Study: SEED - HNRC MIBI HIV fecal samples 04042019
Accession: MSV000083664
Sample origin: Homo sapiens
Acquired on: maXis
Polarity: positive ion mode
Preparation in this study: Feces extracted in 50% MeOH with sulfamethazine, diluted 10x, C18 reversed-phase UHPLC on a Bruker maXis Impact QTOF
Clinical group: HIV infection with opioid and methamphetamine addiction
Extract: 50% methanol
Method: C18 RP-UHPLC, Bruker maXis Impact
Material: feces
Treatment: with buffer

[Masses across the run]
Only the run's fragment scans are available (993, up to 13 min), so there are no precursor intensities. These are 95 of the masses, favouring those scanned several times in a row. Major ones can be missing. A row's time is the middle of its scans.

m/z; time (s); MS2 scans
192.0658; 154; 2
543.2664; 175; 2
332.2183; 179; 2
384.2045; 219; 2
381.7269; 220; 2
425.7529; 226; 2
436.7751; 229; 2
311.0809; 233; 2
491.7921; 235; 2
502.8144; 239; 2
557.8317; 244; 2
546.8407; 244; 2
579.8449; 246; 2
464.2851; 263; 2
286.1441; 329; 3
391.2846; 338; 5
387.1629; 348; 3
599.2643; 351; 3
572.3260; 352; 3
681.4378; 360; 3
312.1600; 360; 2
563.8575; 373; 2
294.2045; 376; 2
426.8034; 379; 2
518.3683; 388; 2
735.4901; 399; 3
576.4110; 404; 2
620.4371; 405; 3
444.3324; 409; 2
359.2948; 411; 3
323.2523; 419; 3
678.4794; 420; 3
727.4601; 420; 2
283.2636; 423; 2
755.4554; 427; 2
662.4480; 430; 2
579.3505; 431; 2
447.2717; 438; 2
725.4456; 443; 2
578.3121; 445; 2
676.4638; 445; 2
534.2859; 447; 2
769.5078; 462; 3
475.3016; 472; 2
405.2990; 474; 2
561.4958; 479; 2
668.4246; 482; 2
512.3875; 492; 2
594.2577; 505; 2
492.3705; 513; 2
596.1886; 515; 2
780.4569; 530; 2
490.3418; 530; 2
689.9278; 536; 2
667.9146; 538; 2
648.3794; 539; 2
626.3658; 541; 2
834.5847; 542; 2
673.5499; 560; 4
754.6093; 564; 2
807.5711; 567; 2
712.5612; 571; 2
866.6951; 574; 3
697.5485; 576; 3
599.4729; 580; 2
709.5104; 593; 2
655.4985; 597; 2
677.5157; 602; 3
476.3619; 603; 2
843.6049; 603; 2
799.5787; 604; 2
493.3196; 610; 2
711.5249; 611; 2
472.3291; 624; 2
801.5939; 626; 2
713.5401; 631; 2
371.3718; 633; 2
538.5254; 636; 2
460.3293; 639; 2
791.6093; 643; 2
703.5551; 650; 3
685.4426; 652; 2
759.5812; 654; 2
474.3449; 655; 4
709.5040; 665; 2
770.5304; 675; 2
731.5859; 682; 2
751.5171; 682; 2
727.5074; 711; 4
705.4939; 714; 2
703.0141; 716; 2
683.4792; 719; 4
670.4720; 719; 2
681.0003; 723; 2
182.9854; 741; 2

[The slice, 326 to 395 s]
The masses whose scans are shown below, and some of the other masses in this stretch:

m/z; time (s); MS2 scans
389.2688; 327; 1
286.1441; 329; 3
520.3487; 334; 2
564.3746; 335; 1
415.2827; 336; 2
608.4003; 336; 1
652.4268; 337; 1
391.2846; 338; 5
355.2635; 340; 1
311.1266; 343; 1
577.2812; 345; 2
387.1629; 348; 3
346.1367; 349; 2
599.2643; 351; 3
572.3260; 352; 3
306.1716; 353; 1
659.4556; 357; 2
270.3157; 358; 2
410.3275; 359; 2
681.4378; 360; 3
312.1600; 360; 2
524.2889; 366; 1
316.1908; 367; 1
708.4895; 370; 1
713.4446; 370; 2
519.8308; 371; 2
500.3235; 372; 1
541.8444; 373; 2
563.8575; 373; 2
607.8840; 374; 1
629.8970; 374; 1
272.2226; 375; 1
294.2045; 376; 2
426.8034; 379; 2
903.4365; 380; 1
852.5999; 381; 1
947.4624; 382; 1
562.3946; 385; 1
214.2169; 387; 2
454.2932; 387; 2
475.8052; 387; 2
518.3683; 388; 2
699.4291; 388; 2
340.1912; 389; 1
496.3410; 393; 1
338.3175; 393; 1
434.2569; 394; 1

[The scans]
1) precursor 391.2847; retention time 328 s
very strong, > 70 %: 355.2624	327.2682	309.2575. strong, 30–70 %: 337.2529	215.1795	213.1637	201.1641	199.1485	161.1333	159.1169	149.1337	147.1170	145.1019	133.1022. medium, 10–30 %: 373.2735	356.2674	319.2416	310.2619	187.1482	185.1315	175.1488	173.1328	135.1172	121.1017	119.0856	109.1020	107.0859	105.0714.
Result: [M+H]+ of 12-Ketolithocholic acid (C24H38O4); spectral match. CC(CCC(=O)O)C1CCC2C3CCC4CC(O)CCC4(C)C3CC(=O)C12C. Belongs to Steroids and steroid derivatives.
Peaks: 373.2735: C24H37O3+ (loss of H2O) | 337.2529: C24H33O+ (loss of 3 H2O) | 327.2682: C23H35O+ (loss of CH2O2 + H2O) | 309.2575: C23H33+ | 215.1795: C16H23+ | 213.1637: C16H21+ | 201.1641: C15H21+ | 199.1485: C15H19+ | 187.1482: C14H19+ | 175.1488: C13H19+ | 173.1328: C13H17+ | 161.1333: C12H17+ | 159.1169: C12H15+ | 149.1337: C11H17+ | 147.1170: C11H15+ | 145.1019: C11H13+ | 135.1172: C10H15+ | 133.1022: C10H13+ | 121.1017: C9H13+ | 119.0856: C9H11+ | 109.1020: C8H13+ | 107.0859: C8H11+

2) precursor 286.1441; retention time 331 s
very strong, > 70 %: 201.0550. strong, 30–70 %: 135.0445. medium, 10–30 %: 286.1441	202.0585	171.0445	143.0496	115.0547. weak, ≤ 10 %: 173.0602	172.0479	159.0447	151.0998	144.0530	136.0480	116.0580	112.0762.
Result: Level 2: Piperine | C17H19NO3 | [M+H]+ | O=C(C=CC=Cc1ccc2c(c1)OCO2)N1CCCCC1. Belongs to Alkaloids and derivatives.
Peaks: 286.1441: precursor | 201.0550: C12H9O3+ from *C(=O)C=CC=Cc1ccc2c(c1)OCO2 | 173.0602: C11H9O2+ from *C=CC=Cc1ccc2c(c1)OCO2 | 171.0445: C11H7O2+ | 159.0447: C10H7O2+ | 143.0496: C10H7O+ | 135.0445: C8H7O2+ | 115.0547: C9H7+ | 112.0762: C6H10NO+ from *C(=O)N1CCCCC1

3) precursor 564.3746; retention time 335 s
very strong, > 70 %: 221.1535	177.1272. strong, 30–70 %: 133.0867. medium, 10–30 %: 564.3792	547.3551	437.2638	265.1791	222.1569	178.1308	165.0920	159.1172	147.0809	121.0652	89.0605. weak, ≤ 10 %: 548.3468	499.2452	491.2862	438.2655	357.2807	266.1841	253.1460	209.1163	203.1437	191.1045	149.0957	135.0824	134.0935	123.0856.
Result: Ion formula C28H54NO10+; adduct and structure open. Confidence 0.98. Class: Benzene and substituted derivatives.
Peaks: 564.3792: precursor | 548.3468: C27H50NO10+ (loss of CH4) | 221.1535: C14H21O2+ | 203.1437: C14H19O+ | 177.1272: C12H17O+ | 165.0920: C10H13O2+ | 159.1172: C12H15+ | 149.0957: C10H13O+ | 147.0809: C10H11O+ | 133.0867: C6H13O3+ | 121.0652: C8H9O+ | 89.0605: C4H9O2+

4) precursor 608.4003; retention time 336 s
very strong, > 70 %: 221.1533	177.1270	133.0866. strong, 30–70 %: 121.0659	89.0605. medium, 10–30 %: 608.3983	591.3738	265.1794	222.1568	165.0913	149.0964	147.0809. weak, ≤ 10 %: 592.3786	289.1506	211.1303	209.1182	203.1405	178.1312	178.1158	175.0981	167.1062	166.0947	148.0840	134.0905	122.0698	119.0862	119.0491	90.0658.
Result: C30H58NO11+; most likely C30H54O11 as [M+NH4]+. No structure assigned. Confidence 0.97. Class: Benzene and substituted derivatives.
Structure candidates for C30H54O11 [M+NH4]+, most likely first: CC(C)(C)c1ccc(OCCOCCOCCOCCOCCOCCOCCOCCOCCOCCO)cc1 (in silico) 20% | CCCCc1ccc(OCCOCCOCCOCCOCCOCCOCCOCCOCCOCCO)cc1 6% | none of these 74%
Peaks: 608.3983: precursor | 591.3738: C30H55O11+ (loss of NH3) | 221.1533: C14H21O2+ | 209.1182: C12H17O3+ | 177.1270: C12H17O+ | 167.1062: C10H15O2+ | 165.0913: C10H13O2+ | 149.0964: C10H13O+ | 147.0809: C10H11O+ | 133.0866: C6H13O3+ | 121.0659: C8H9O+ | 119.0862: C9H11+ | 119.0491: C8H7O+ | 89.0605: C4H9O2+

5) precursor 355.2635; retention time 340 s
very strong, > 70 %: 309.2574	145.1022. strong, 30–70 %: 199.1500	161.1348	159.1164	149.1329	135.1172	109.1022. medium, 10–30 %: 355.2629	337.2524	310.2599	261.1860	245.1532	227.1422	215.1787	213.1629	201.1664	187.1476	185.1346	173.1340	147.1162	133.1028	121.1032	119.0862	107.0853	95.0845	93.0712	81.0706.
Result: This mass peaks at the same time as that of scan 1, and the two masses fit one molecule, C24H38O4, as [M+H]+ there and [M+H-2H2O]+ here. So this ion is probably C24H35O2+.
Peaks: 355.2629: precursor | 337.2524: C24H33O+ (loss of H2O) | 309.2574: C23H33+ (loss of CH2O2) | 261.1860: C17H25O2+ (loss of C7H10) | 173.1340: C13H17+ | 159.1164: C12H15+ | 149.1329: C11H17+ | 145.1022: C11H13+ | 135.1172: C10H15+ | 119.0862: C9H11+ | 109.1022: C8H13+ | 107.0853: C8H11+ | 81.0706: C6H9+

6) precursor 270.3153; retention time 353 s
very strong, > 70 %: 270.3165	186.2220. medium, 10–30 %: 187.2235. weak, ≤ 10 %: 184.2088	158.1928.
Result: Ion formula C18H40N+; adduct and structure open. Confidence 1.00. Class: Organonitrogen compounds.
Peaks: 270.3165: precursor | 186.2220: C12H28N+ (loss of C6H12)

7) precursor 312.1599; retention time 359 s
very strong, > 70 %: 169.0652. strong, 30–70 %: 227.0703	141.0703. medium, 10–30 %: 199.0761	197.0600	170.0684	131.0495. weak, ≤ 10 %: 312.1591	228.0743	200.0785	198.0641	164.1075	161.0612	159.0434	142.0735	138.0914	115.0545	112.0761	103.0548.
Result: Ion formula C19H22NO3+; adduct and structure open. Confidence 1.00. Class: Benzodioxoles.
Peaks: 312.1591: precursor | 227.0703: C14H11O3+ (loss of C5H11N) | 199.0761: C13H11O2+ | 197.0600: C13H9O2+ | 169.0652: C12H9O+ | 161.0612: C10H9O2+ | 141.0703: C11H9+ | 131.0495: C9H7O+ | 112.0761: C6H10NO+ | 103.0548: C8H7+

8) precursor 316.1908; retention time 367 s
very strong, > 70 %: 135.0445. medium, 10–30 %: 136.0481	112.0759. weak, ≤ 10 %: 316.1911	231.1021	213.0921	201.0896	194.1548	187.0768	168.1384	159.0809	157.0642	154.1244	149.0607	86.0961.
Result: [M+H]+ of C19H25NO3. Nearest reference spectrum piperettine, O=C(CCCCC=Cc1ccc2c(c1)OCO2)N1CCCCC1; the fit is partial, so an isomer is as likely. (Organoheterocyclic compounds / Benzodioxoles).
Peaks: 316.1911: precursor | 231.1021: C14H15O3+ (loss of C5H11N) | 194.1548: C12H20NO+ | 187.0768: C12H11O2+ | 135.0445: C8H7O2+ | 112.0759: C6H10NO+

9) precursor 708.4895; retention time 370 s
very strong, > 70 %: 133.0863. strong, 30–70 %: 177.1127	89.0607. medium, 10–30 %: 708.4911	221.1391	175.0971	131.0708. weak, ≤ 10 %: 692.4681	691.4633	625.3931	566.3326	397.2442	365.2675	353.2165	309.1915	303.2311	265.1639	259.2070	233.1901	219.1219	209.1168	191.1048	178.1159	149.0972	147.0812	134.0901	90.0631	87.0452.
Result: C36H70NO12+; most likely C36H66O12 as [M+NH4]+. No structure assigned. Confidence 0.97.
Structure candidates for C36H66O12 [M+NH4]+, most likely first: Octoxynol-11, CC(C)(C)CC(C)(C)c1ccc(OCCOCCOCCOCCOCCOCCOCCOCCOCCOCCOCCO)cc1 39% | CCCCCCCCc1ccc(OCCOCCOCCOCCOCCOCCOCCOCCOCCOCCOCCO)cc1 5% | none of these 56%
Peaks: 708.4911: precursor | 691.4633: C36H67O12+ (loss of NH3) | 309.1915: C14H29O7+ | 259.2070: C18H27O+ | 221.1391: C10H21O5+ | 177.1127: C8H17O4+ | 175.0971: C8H15O4+ | 147.0812: C10H11O+ | 133.0863: C6H13O3+ | 131.0708: C6H11O3+ | 89.0607: C4H9O2+ | 87.0452: C4H7O2+

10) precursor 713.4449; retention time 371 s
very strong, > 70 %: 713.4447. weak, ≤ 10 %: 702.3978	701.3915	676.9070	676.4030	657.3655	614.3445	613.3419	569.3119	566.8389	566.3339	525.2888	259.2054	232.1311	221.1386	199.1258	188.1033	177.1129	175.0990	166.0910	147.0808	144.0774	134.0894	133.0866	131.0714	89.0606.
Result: C36H66NaO12+; most likely C36H66O12 as [M+Na]+. No structure assigned. This ion alone may not settle the call. Confidence 0.91.
Peaks: 713.4447: precursor | 525.2888: C22H46NaO12+ | 259.2054: C18H27O+ | 221.1386: C10H21O5+ | 177.1129: C8H17O4+ | 147.0808: C10H11O+ | 133.0866: C6H13O3+ | 131.0714: C6H11O3+ | 89.0606: C4H9O2+

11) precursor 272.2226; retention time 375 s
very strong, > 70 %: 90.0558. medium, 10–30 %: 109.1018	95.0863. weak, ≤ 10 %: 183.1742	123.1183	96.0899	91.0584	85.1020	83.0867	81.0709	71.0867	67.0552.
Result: C15H29NO3, [M+H]+, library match (level 2). SMILES CCCCCCCCCCCC(=O)NC(C)C(=O)O The spectrum does not separate it from N-Dodecanoyl-N-methylglycine.
Peaks: 183.1742: C12H23O+ (loss of C3H7NO2) | 109.1018: C8H13+ | 95.0863: C7H11+ | 90.0558: C3H8NO2+ | 85.1020: C6H13+ | 83.0867: C6H11+ | 81.0709: C6H9+

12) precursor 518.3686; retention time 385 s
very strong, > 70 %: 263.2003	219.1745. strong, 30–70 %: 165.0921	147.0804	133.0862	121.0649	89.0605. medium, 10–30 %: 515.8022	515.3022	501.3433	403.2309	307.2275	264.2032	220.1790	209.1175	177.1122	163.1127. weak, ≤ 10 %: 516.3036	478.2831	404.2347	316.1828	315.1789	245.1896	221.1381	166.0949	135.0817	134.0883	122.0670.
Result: C27H52NO8+; most likely C27H48O8 as [M+NH4]+. No structure assigned. Confidence 0.99. Class: Benzene and substituted derivatives.
Peaks: 501.3433: C27H49O8+ (loss of NH3) | 263.2003: C17H27O2+ | 219.1745: C15H23O+ | 209.1175: C12H17O3+ | 165.0921: C10H13O2+ | 163.1127: C11H15O+ | 147.0804: C10H11O+ | 135.0817: C9H11O+ | 121.0649: C8H9O+

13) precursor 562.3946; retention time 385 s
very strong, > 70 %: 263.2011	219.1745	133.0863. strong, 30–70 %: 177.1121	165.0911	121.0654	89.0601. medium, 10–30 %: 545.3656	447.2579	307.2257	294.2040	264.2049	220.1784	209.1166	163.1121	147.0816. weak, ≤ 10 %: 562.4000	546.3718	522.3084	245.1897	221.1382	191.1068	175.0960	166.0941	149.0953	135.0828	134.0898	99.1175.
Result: C29H56NO9+; most likely C29H52O9 as [M+NH4]+. No structure assigned. Confidence 0.99. Class: Benzene and substituted derivatives.
Peaks: 562.4000: precursor | 263.2011: C17H27O2+ | 221.1382: C10H21O5+ | 219.1745: C15H23O+ | 191.1068: C12H15O2+ | 177.1121: C8H17O4+ | 175.0960: C8H15O4+ | 165.0911: C10H13O2+ | 163.1121: C11H15O+ | 147.0816: C10H11O+ | 133.0863: C6H13O3+ | 121.0654: C8H9O+ | 99.1175: C7H15+ | 89.0601: C4H9O2+

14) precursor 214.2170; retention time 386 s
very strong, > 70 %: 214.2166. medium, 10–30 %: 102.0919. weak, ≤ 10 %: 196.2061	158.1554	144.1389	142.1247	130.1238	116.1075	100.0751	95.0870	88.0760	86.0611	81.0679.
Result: C13H28NO+; most likely C13H27NO as [M+H]+. No structure assigned. Confidence 0.98. Class: Fatty Acyls.
Structure candidates for C13H27NO [M+H]+, most likely first: N-methyldodecanamide, CCCCCCCCCCCC(=O)NC 13% | Tridecanamide, CCCCCCCCCCCCC(N)=O 6% | none of these 81%
Peaks: 214.2166: precursor | 196.2061: C13H26N+ (loss of H2O) | 158.1554: C9H20NO+ (loss of C4H8) | 144.1389: C8H18NO+ (loss of C5H10) | 130.1238: C7H16NO+ (loss of C6H12) | 116.1075: C6H14NO+ (loss of C7H14) | 102.0919: C5H12NO+ | 100.0751: C5H10NO+ | 88.0760: C4H10NO+ | 86.0611: C4H8NO+

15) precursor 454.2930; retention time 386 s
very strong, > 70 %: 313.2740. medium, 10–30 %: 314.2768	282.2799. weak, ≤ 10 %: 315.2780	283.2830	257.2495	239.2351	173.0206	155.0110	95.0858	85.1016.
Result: LPE 16:0, C21H44NO7P, [M+H]+; lysophosphatidylethanolamine by its class-specific fragments.
Peaks: 313.2740: C19H37O3+ | 282.2799: C18H36NO+ | 155.0110: C3H8O5P+

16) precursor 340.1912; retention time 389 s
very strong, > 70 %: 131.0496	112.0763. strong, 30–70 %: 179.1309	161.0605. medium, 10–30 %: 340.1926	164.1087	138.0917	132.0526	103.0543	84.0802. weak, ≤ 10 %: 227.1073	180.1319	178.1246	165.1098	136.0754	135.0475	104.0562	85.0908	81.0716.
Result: Ion formula C21H26NO3+; adduct and structure open. Confidence 0.99. Class: Benzodioxoles.
Peaks: 340.1926: precursor | 227.1073: C15H15O2+ | 179.1309: C11H17NO+• | 161.0605: C10H9O2+ | 138.0917: C8H12NO+ | 136.0754: C8H10NO+ | 131.0496: C9H7O+ | 112.0763: C6H10NO+ | 103.0543: C8H7+ | 84.0802: C5H10N+

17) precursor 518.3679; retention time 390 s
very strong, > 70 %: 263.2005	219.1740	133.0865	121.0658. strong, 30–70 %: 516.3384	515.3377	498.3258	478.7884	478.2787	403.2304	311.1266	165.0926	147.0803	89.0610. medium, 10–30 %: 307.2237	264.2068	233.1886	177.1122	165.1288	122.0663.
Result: Best ion formula, uncertain: C27H52NO8+. This scan alone may not settle the call.

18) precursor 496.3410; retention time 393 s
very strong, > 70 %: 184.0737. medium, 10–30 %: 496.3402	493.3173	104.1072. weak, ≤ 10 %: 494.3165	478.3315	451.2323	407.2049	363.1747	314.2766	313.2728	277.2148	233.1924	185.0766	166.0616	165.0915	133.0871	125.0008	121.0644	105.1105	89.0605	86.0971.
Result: [M+H]+ of LPC 16:0, C24H50NO7P (rule-based lipid annotation).
Peaks: 496.3402: precursor | 478.3315: C24H49NO6P+ (loss of H2O) | 184.0737: C5H15NO4P+ | 125.0008: C2H6O4P+ | 121.0644: C8H9O+ | 104.1072: C5H14NO+ | 86.0971: C5H12N+

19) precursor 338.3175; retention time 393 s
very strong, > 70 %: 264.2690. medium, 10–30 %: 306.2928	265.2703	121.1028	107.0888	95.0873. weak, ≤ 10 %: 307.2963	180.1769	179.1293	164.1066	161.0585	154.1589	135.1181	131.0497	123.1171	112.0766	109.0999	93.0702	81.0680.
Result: Precursor loses CH4O to 306.2928. Small ions: 154.1589 C10H20N+, 123.1171 C9H15+, 112.0766 C6H10NO+, 93.0702 C7H9+. Candidate ion formulas, none certain: C20H40N3O+ 0.15. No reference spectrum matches.

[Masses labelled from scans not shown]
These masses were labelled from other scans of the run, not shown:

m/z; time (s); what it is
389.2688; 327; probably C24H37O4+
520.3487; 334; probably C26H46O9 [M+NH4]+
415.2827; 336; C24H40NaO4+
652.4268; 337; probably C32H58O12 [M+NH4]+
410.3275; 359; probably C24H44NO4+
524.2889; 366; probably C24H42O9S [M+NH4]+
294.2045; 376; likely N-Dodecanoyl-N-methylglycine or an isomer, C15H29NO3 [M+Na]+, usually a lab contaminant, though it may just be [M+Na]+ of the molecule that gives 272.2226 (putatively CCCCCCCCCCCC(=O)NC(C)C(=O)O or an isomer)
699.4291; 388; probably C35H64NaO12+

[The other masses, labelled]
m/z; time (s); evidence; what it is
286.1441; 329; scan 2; putatively Piperine, C17H19NO3 [M+H]+
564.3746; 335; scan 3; C28H54NO10+
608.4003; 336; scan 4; probably C30H54O11 [M+NH4]+
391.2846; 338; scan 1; putatively 12-Ketolithocholic acid, C24H38O4 [M+H]+
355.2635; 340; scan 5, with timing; probably [M+H-2H2O]+ of the molecule that gives 391.2846 (putatively 12-Ketolithocholic acid)
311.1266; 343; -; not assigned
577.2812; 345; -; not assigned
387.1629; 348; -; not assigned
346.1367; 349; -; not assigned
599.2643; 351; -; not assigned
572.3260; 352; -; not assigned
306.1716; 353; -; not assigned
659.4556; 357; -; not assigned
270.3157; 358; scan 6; C18H40N+
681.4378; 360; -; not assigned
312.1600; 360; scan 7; C19H22NO3+
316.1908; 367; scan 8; tentatively piperettine or an isomer, C19H25NO3 [M+H]+
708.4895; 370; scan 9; probably C36H66O12 [M+NH4]+, in a PEG-type series, so probably a contaminant
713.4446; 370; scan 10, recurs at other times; probably C36H66O12 [M+Na]+ (perhaps background, or a peak's tail)
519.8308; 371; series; probably an ethoxylated polymer, in a series with steps of C2H4O
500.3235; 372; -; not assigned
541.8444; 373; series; probably an ethoxylated polymer, in a series with steps of C2H4O
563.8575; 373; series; probably an ethoxylated polymer, in a series with steps of C2H4O
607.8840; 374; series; probably an ethoxylated polymer, in a series with steps of C2H4O
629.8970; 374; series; probably an ethoxylated polymer, in a series with steps of C2H4O
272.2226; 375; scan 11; putatively CCCCCCCCCCCC(=O)NC(C)C(=O)O or an isomer, C15H29NO3 [M+H]+
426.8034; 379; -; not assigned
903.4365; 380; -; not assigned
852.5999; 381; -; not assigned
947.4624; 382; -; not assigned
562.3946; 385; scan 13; probably C29H52O9 [M+NH4]+
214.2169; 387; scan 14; probably C13H27NO [M+H]+
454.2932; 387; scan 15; LPE 16:0, C21H44NO7P [M+H]+
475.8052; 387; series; probably an ethoxylated polymer, in a series with steps of C2H4O
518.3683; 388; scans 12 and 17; probably C27H48O8 [M+NH4]+
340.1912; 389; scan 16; C21H26NO3+
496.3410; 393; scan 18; LPC 16:0, C24H50NO7P [M+H]+
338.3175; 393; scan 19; not assigned
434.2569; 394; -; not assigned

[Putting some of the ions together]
- At 338 s, 2 masses probably come from one molecule, putatively 12-Ketolithocholic acid (C24H38O4): 391.2846 [M+H]+ and 355.2635 [M+H-2H2O]+.